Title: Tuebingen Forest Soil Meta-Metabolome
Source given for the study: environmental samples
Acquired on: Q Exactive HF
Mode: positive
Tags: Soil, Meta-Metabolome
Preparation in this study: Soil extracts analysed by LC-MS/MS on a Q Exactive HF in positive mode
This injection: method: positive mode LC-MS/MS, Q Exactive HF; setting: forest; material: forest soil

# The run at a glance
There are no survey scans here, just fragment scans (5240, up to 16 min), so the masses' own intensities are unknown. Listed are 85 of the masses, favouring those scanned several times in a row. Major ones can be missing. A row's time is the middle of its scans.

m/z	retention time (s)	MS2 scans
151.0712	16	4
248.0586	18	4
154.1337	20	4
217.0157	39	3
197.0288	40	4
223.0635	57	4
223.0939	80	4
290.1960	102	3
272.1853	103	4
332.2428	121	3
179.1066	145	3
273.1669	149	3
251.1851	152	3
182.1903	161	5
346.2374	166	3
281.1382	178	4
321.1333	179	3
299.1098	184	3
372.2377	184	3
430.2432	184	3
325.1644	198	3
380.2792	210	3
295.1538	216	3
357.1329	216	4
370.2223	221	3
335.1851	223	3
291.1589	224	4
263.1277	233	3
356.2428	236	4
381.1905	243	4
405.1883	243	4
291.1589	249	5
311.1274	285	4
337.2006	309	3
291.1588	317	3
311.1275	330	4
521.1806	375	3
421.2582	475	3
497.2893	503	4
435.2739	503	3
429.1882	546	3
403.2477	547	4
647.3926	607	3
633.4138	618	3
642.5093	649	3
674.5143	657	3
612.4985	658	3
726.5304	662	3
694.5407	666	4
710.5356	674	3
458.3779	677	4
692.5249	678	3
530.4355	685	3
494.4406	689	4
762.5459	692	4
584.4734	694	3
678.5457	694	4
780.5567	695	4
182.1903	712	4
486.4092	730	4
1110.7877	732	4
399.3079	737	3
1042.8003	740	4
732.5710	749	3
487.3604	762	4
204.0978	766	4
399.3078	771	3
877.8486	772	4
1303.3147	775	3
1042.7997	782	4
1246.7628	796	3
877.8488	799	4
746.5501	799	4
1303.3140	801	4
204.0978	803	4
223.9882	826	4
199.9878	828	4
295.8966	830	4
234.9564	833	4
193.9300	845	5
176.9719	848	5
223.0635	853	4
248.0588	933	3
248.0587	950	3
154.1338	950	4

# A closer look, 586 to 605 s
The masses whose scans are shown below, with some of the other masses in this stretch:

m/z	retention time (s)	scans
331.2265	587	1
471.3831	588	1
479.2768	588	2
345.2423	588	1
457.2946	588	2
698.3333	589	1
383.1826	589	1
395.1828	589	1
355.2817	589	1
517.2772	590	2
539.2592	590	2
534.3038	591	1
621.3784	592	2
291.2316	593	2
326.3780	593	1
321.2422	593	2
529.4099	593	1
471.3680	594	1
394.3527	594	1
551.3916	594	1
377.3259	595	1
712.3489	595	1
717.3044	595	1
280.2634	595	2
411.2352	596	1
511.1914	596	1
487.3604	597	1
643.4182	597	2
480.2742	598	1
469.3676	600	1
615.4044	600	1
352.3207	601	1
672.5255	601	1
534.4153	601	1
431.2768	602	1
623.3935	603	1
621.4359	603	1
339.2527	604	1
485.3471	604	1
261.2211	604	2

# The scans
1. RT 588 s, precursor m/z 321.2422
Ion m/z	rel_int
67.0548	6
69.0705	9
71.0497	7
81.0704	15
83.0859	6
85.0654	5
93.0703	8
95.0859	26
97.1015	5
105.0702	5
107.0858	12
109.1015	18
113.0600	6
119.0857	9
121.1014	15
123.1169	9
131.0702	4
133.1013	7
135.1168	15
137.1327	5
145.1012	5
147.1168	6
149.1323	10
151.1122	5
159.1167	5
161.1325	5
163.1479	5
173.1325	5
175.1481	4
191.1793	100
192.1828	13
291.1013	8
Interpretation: Ion C20H33O3+, likely [M+H]+ of C20H32O3; structure open.
Peaks: 191.1793 C14H23+ | 175.1481 C13H19+ | 163.1479 C12H19+ | 161.1325 C12H17+ | 151.1122 C10H15O+ | 149.1323 C11H17+ | 137.1327 C10H17+ | 131.0702 C6H11O3+ | 123.1169 C9H15+ | 119.0857 C9H11+ | 113.0600 C6H9O2+ | 109.1015 C8H13+ | 107.0858 C8H11+ | 105.0702 C8H9+ | 97.1015 C7H13+ | 95.0859 C7H11+ | 93.0703 C7H9+ | 85.0654 C5H9O+ | 83.0859 C6H11+ | 81.0704 C6H9+ | 71.0497 C4H7O+ | 69.0705 C5H9+ | 67.0548 C5H7+

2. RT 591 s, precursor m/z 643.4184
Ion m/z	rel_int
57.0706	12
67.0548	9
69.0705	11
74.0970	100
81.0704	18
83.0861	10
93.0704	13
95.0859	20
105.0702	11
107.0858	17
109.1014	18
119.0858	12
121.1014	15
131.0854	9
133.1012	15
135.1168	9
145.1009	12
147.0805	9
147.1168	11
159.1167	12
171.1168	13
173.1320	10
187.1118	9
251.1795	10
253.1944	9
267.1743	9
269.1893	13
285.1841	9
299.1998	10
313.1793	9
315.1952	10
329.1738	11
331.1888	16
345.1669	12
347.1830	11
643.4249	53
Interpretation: Fragments with one fitting formula: 119.0858 C9H11+, 109.1014 C8H13+, 107.0858 C8H11+, 105.0702 C8H9+, 95.0859 C7H11+, 93.0704 C7H9+, 83.0861 C6H11+, 81.0704 C6H9+, 67.0548 C5H7+. No confident formula. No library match.

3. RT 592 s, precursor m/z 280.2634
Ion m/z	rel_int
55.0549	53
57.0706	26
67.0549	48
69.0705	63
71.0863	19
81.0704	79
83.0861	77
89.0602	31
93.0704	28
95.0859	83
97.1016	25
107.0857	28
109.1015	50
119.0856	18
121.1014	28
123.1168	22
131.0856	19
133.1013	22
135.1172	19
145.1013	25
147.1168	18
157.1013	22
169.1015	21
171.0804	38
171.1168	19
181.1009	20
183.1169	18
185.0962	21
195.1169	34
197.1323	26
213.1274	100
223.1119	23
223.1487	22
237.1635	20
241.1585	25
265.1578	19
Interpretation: Ion formula C18H34NO+; adduct and structure open. Likely class: Fatty Acyls. A better scan would help confirm this.
Peaks: 123.1168 C9H15+ | 119.0856 C9H11+ | 109.1015 C8H13+ | 107.0857 C8H11+ | 97.1016 C7H13+ | 95.0859 C7H11+ | 93.0704 C7H9+ | 83.0861 C6H11+ | 81.0704 C6H9+ | 71.0863 C5H11+ | 69.0705 C5H9+ | 67.0549 C5H7+ | 57.0706 C4H9+ | 55.0549 C4H7+

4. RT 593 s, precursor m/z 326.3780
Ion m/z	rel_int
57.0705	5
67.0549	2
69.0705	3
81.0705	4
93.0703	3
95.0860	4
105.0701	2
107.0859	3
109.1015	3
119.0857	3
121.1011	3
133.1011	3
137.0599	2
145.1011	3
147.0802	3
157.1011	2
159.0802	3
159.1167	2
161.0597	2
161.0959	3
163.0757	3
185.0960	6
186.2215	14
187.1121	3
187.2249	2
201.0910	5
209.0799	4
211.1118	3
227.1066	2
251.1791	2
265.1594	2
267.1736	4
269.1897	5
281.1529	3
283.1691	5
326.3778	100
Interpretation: Best ion formula, uncertain: C22H48N+.

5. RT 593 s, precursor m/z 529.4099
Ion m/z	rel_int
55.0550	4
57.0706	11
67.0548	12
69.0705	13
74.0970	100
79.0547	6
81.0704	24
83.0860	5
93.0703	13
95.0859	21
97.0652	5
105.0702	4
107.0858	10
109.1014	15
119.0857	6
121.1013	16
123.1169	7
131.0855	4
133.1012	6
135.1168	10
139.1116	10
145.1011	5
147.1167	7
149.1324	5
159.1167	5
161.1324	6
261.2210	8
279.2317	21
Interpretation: Fragments with one fitting formula: 161.1324 C12H17+, 139.1116 C9H15O+, 123.1169 C9H15+, 119.0857 C9H11+, 109.1014 C8H13+, 107.0858 C8H11+, 95.0859 C7H11+, 93.0703 C7H9+, 81.0704 C6H9+, 79.0547 C6H7+. No confident formula. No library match.

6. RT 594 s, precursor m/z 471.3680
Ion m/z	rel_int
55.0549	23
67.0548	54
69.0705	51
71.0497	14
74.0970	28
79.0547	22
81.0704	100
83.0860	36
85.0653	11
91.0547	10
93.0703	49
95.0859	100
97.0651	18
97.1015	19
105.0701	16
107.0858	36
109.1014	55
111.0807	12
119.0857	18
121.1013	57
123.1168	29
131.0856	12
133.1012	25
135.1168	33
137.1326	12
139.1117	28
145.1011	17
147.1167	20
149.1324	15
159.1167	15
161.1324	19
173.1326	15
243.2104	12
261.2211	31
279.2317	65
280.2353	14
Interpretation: Ion C27H51O6+, likely [M+H]+ of C27H50O6; structure open.
Peaks: 279.2317 C18H31O2+ | 243.2104 C18H27+ | 161.1324 C12H17+ | 149.1324 C11H17+ | 139.1117 C9H15O+ | 137.1326 C10H17+ | 123.1168 C9H15+ | 119.0857 C9H11+ | 111.0807 C7H11O+ | 109.1014 C8H13+ | 107.0858 C8H11+ | 105.0701 C8H9+ | 97.1015 C7H13+ | 97.0651 C6H9O+ | 95.0859 C7H11+ | 93.0703 C7H9+ | 91.0547 C7H7+ | 85.0653 C5H9O+ | 83.0860 C6H11+ | 81.0704 C6H9+ | 79.0547 C6H7+ | 71.0497 C4H7O+ | 69.0705 C5H9+ | 67.0548 C5H7+ | 55.0549 C4H7+

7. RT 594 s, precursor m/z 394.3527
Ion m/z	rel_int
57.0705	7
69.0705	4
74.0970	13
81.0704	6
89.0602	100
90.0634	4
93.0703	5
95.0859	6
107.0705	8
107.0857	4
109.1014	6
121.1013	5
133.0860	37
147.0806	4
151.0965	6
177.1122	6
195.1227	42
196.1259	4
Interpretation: Ion C21H48NO5+, likely [M+NH4]+ of C21H44O5; structure open. Likely class: Organooxygen compounds.
Peaks: 195.1227 C8H19O5+ | 151.0965 C6H15O4+ | 109.1014 C8H13+ | 107.0857 C8H11+ | 107.0705 C4H11O3+ | 95.0859 C7H11+ | 93.0703 C7H9+ | 81.0704 C6H9+ | 69.0705 C5H9+ | 57.0705 C4H9+
Chance of each structure for C21H44O5 [M+NH4]+: 2-[2-[2-(2-tridecoxyethoxy)ethoxy]ethoxy]ethanol, CCCCCCCCCCCCCOCCOCCOCCOCCO 0.13 | 2-[2-[2-(2-tridecan-7-yloxyethoxy)ethoxy]ethoxy]ethanol, CCCCCCC(CCCCCC)OCCOCCOCCOCCO 0.06 | CCCCCCCCCCCC(C)OCCOCCOCCOCCO (in silico) 0.04 | other 0.77

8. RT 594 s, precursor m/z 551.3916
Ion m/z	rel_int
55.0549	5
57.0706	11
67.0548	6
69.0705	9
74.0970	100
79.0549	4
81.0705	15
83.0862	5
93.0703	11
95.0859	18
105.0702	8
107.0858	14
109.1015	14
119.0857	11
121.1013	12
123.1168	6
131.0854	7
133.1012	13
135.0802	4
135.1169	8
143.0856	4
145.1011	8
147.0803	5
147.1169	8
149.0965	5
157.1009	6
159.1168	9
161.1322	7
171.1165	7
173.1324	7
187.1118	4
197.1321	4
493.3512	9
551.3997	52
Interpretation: Fragments with one fitting formula: 161.1322 C12H17+, 123.1168 C9H15+, 119.0857 C9H11+, 109.1015 C8H13+, 107.0858 C8H11+, 105.0702 C8H9+, 95.0859 C7H11+, 93.0703 C7H9+. No confident formula. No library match.

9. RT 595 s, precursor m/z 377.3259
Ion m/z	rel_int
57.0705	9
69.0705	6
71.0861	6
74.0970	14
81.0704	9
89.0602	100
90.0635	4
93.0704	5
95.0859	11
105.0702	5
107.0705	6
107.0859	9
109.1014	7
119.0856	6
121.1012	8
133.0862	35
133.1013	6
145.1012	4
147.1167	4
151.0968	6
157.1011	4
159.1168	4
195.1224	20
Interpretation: Elutes with scan 7, and together they fit one molecule, C21H44O5, as [M+NH4]+ there and [M+H]+ here. [M+H]+ of C21H44O5; a weak lead is 2-[2-[2-(2-tridecoxyethoxy)ethoxy]ethoxy]ethanol, CCCCCCCCCCCCCOCCOCCOCCOCCO or something close to it. Likely class: Organooxygen compounds.
Peaks: 195.1224 C8H19O5+ | 151.0968 C6H15O4+ | 119.0856 C9H11+ | 109.1014 C8H13+ | 107.0859 C8H11+ | 107.0705 C4H11O3+ | 105.0702 C8H9+ | 95.0859 C7H11+ | 93.0704 C7H9+ | 81.0704 C6H9+ | 71.0861 C5H11+ | 69.0705 C5H9+ | 57.0705 C4H9+

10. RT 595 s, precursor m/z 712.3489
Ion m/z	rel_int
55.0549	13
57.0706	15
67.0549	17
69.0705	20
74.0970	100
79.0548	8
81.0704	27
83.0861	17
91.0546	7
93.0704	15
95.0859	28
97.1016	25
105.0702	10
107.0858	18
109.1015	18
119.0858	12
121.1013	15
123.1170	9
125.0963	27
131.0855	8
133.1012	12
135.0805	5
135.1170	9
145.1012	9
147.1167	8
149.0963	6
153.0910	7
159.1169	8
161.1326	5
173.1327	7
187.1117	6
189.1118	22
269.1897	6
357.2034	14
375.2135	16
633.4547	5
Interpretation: Fragments with one fitting formula: 161.1326 C12H17+, 153.0910 C9H13O2+, 135.0805 C9H11O+, 125.0963 C8H13O+, 123.1170 C9H15+, 119.0858 C9H11+, 109.1015 C8H13+, 107.0858 C8H11+, 105.0702 C8H9+, 97.1016 C7H13+, 95.0859 C7H11+, 93.0704 C7H9+, 91.0546 C7H7+, 83.0861 C6H11+, 81.0704 C6H9+. No confident formula. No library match.

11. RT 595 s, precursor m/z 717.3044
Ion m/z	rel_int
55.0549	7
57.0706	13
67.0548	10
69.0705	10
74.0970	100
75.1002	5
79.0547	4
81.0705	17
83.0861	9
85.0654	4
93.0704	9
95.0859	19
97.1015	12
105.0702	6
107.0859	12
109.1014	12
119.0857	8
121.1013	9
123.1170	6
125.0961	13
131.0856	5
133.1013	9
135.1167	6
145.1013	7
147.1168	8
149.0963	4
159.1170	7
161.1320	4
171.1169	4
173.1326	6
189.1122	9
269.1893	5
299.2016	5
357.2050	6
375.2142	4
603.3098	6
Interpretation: Fragments with one fitting formula: 125.0961 C8H13O+, 123.1170 C9H15+, 119.0857 C9H11+, 109.1014 C8H13+, 107.0859 C8H11+, 105.0702 C8H9+, 97.1015 C7H13+, 95.0859 C7H11+, 93.0704 C7H9+, 83.0861 C6H11+. No confident formula. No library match.

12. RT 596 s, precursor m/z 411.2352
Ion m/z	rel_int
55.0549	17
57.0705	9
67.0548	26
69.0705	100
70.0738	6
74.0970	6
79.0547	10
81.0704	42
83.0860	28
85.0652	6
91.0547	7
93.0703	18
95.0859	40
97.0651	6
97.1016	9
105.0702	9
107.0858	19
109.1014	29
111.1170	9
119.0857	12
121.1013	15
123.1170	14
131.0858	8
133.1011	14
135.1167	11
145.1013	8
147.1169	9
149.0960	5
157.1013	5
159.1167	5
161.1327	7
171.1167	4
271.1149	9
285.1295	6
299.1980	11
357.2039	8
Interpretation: Fragments with one fitting formula: 161.1327 C12H17+, 123.1170 C9H15+, 119.0857 C9H11+, 111.1170 C8H15+, 109.1014 C8H13+, 107.0858 C8H11+, 105.0702 C8H9+, 97.1016 C7H13+, 97.0651 C6H9O+, 95.0859 C7H11+, 93.0703 C7H9+, 91.0547 C7H7+, 85.0652 C5H9O+, 83.0860 C6H11+, 81.0704 C6H9+, 79.0547 C6H7+. No confident formula. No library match.

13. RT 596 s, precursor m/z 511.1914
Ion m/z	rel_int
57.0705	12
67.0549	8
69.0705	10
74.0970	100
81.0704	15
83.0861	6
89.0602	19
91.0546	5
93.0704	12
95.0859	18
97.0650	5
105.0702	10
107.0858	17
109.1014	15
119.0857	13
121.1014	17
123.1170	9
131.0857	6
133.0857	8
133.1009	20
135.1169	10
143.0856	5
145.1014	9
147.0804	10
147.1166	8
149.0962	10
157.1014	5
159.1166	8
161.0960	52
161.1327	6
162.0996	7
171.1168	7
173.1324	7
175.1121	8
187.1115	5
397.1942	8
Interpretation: Fragments with one fitting formula: 161.1327 C12H17+, 161.0960 C11H13O+, 123.1170 C9H15+, 119.0857 C9H11+, 109.1014 C8H13+, 107.0858 C8H11+, 105.0702 C8H9+, 97.0650 C6H9O+, 95.0859 C7H11+, 93.0704 C7H9+, 91.0546 C7H7+, 89.0602 C4H9O2+, 83.0861 C6H11+, 81.0704 C6H9+. Possible markers: 89.0602 (polyethylene glycol unit). No confident formula. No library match.

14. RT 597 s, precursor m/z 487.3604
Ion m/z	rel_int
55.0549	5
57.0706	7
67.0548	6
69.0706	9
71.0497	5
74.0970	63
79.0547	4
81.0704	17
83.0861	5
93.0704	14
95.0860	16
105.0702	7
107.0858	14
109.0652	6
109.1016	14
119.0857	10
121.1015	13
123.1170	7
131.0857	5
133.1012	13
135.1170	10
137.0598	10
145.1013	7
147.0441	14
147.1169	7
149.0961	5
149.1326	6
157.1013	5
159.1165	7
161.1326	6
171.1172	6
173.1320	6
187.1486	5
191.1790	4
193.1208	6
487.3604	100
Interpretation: Ion C25H52NaO7+, likely [M+Na]+ of C25H52O7; structure open. Likely class: Organooxygen compounds. Another ion of the same compound would help confirm this.
Peaks: 487.3604 C25H52NaO7+ (precursor) | 191.1790 C14H23+ | 187.1486 C14H19+ | 161.1326 C12H17+ | 149.1326 C11H17+ | 137.0598 C8H9O2+ | 123.1170 C9H15+ | 119.0857 C9H11+ | 109.1016 C8H13+ | 109.0652 C7H9O+ | 107.0858 C8H11+ | 105.0702 C8H9+ | 95.0860 C7H11+ | 93.0704 C7H9+ | 83.0861 C6H11+ | 81.0704 C6H9+ | 79.0547 C6H7+ | 71.0497 C4H7O+ | 69.0706 C5H9+ | 67.0548 C5H7+ | 57.0706 C4H9+ | 55.0549 C4H7+

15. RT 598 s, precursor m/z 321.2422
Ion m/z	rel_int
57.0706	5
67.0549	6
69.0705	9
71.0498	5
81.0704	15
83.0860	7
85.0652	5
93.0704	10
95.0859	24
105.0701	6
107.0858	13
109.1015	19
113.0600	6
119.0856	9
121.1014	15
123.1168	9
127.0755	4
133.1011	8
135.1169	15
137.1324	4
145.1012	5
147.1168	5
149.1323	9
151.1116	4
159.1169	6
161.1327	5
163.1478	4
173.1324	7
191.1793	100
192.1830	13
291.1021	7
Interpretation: Ion C20H33O3+, likely [M+H]+ of C20H32O3; structure open.
Peaks: 191.1793 C14H23+ | 163.1478 C12H19+ | 161.1327 C12H17+ | 151.1116 C10H15O+ | 149.1323 C11H17+ | 137.1324 C10H17+ | 127.0755 C7H11O2+ | 123.1168 C9H15+ | 119.0856 C9H11+ | 113.0600 C6H9O2+ | 109.1015 C8H13+ | 107.0858 C8H11+ | 105.0701 C8H9+ | 95.0859 C7H11+ | 93.0704 C7H9+ | 85.0652 C5H9O+ | 83.0860 C6H11+ | 81.0704 C6H9+ | 71.0498 C4H7O+ | 69.0705 C5H9+ | 67.0549 C5H7+ | 57.0706 C4H9+

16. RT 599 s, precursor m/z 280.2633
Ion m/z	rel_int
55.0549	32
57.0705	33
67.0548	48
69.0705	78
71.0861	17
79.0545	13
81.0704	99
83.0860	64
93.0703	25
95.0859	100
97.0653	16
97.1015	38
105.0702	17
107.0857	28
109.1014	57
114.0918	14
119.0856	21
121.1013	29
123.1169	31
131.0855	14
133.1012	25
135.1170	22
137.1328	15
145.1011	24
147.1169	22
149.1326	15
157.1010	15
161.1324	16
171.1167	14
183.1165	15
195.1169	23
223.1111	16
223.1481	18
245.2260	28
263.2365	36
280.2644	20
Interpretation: A weak lead: FA 18:2 amide, C18H33NO, [M+H]+.
Peaks: 280.2644 C18H34NO+ (precursor) | 263.2365 C18H31O+ | 245.2260 C18H29+ | 149.1326 C11H17+ | 137.1328 C10H17+ | 123.1169 C9H15+ | 119.0856 C9H11+ | 114.0918 C6H12NO+ | 109.1014 C8H13+ | 107.0857 C8H11+ | 105.0702 C8H9+ | 97.1015 C7H13+ | 97.0653 C6H9O+ | 95.0859 C7H11+ | 93.0703 C7H9+ | 83.0860 C6H11+ | 81.0704 C6H9+ | 79.0545 C6H7+ | 71.0861 C5H11+ | 69.0705 C5H9+ | 67.0548 C5H7+ | 57.0705 C4H9+ | 55.0549 C4H7+

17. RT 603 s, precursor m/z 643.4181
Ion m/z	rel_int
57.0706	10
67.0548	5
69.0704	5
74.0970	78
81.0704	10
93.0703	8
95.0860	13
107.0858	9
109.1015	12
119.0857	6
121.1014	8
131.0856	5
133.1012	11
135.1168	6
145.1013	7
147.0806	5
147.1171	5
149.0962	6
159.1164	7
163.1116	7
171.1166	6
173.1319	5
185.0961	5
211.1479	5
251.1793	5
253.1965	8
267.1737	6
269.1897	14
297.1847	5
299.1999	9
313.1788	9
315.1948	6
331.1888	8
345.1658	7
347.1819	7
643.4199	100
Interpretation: Ion formula C36H60NaO8+; adduct and structure open. Another ion of the same compound would help confirm this.
Peaks: 643.4199 C36H60NaO8+ (precursor) | 331.1888 C18H28NaO4+ | 315.1948 C20H27O3+ | 299.1999 C20H27O2+ | 297.1847 C20H25O2+ | 269.1897 C19H25O+ | 267.1737 C19H23O+ | 251.1793 C19H23+ | 211.1479 C16H19+ | 185.0961 C13H13O+ | 163.1116 C11H15O+ | 119.0857 C9H11+ | 109.1015 C8H13+ | 107.0858 C8H11+ | 95.0860 C7H11+ | 93.0703 C7H9+ | 81.0704 C6H9+ | 69.0704 C5H9+ | 67.0548 C5H7+ | 57.0706 C4H9+

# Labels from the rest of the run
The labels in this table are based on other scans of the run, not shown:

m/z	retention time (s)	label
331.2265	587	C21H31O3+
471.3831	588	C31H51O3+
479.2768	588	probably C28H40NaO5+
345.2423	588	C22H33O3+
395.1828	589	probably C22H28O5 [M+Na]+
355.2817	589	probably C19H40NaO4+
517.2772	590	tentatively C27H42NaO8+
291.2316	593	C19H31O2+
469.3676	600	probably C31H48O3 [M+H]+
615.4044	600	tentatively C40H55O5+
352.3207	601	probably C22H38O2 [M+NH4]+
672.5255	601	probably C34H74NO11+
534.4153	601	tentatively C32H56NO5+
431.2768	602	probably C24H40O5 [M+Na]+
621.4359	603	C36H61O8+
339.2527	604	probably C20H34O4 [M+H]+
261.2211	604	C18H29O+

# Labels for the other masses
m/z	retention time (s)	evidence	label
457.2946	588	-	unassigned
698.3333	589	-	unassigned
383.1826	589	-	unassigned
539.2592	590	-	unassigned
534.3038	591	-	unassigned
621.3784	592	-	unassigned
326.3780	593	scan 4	tentatively C22H48N+
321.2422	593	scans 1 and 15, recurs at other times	probably C20H32O3 [M+H]+ (perhaps background, or a peak's tail)
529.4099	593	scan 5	unassigned
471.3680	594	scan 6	probably C27H50O6 [M+H]+
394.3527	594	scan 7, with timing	probably [M+NH4]+ of the molecule that gives 377.3259 (C21H44O5), usually a lab contaminant
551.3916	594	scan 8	unassigned
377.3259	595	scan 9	tentatively 2-[2-[2-(2-tridecoxyethoxy)ethoxy]ethoxy]ethanol or an isomer, C21H44O5 [M+H]+, usually a lab contaminant
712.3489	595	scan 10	unassigned
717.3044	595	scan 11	unassigned
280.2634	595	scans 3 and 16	tentatively FA 18:2 amide, C18H33NO [M+H]+
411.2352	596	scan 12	unassigned
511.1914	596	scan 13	unassigned
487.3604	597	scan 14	probably C25H52O7 [M+Na]+
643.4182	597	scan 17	probably C36H60NaO8+
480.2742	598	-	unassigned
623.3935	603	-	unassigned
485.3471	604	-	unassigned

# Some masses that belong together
- At 595 s, 2 masses probably come from one molecule, tentatively 2-[2-[2-(2-tridecoxyethoxy)ethoxy]ethoxy]ethanol or an isomer (C21H44O5), usually a lab contaminant: 377.3259 [M+H]+ and 394.3527 [M+NH4]+.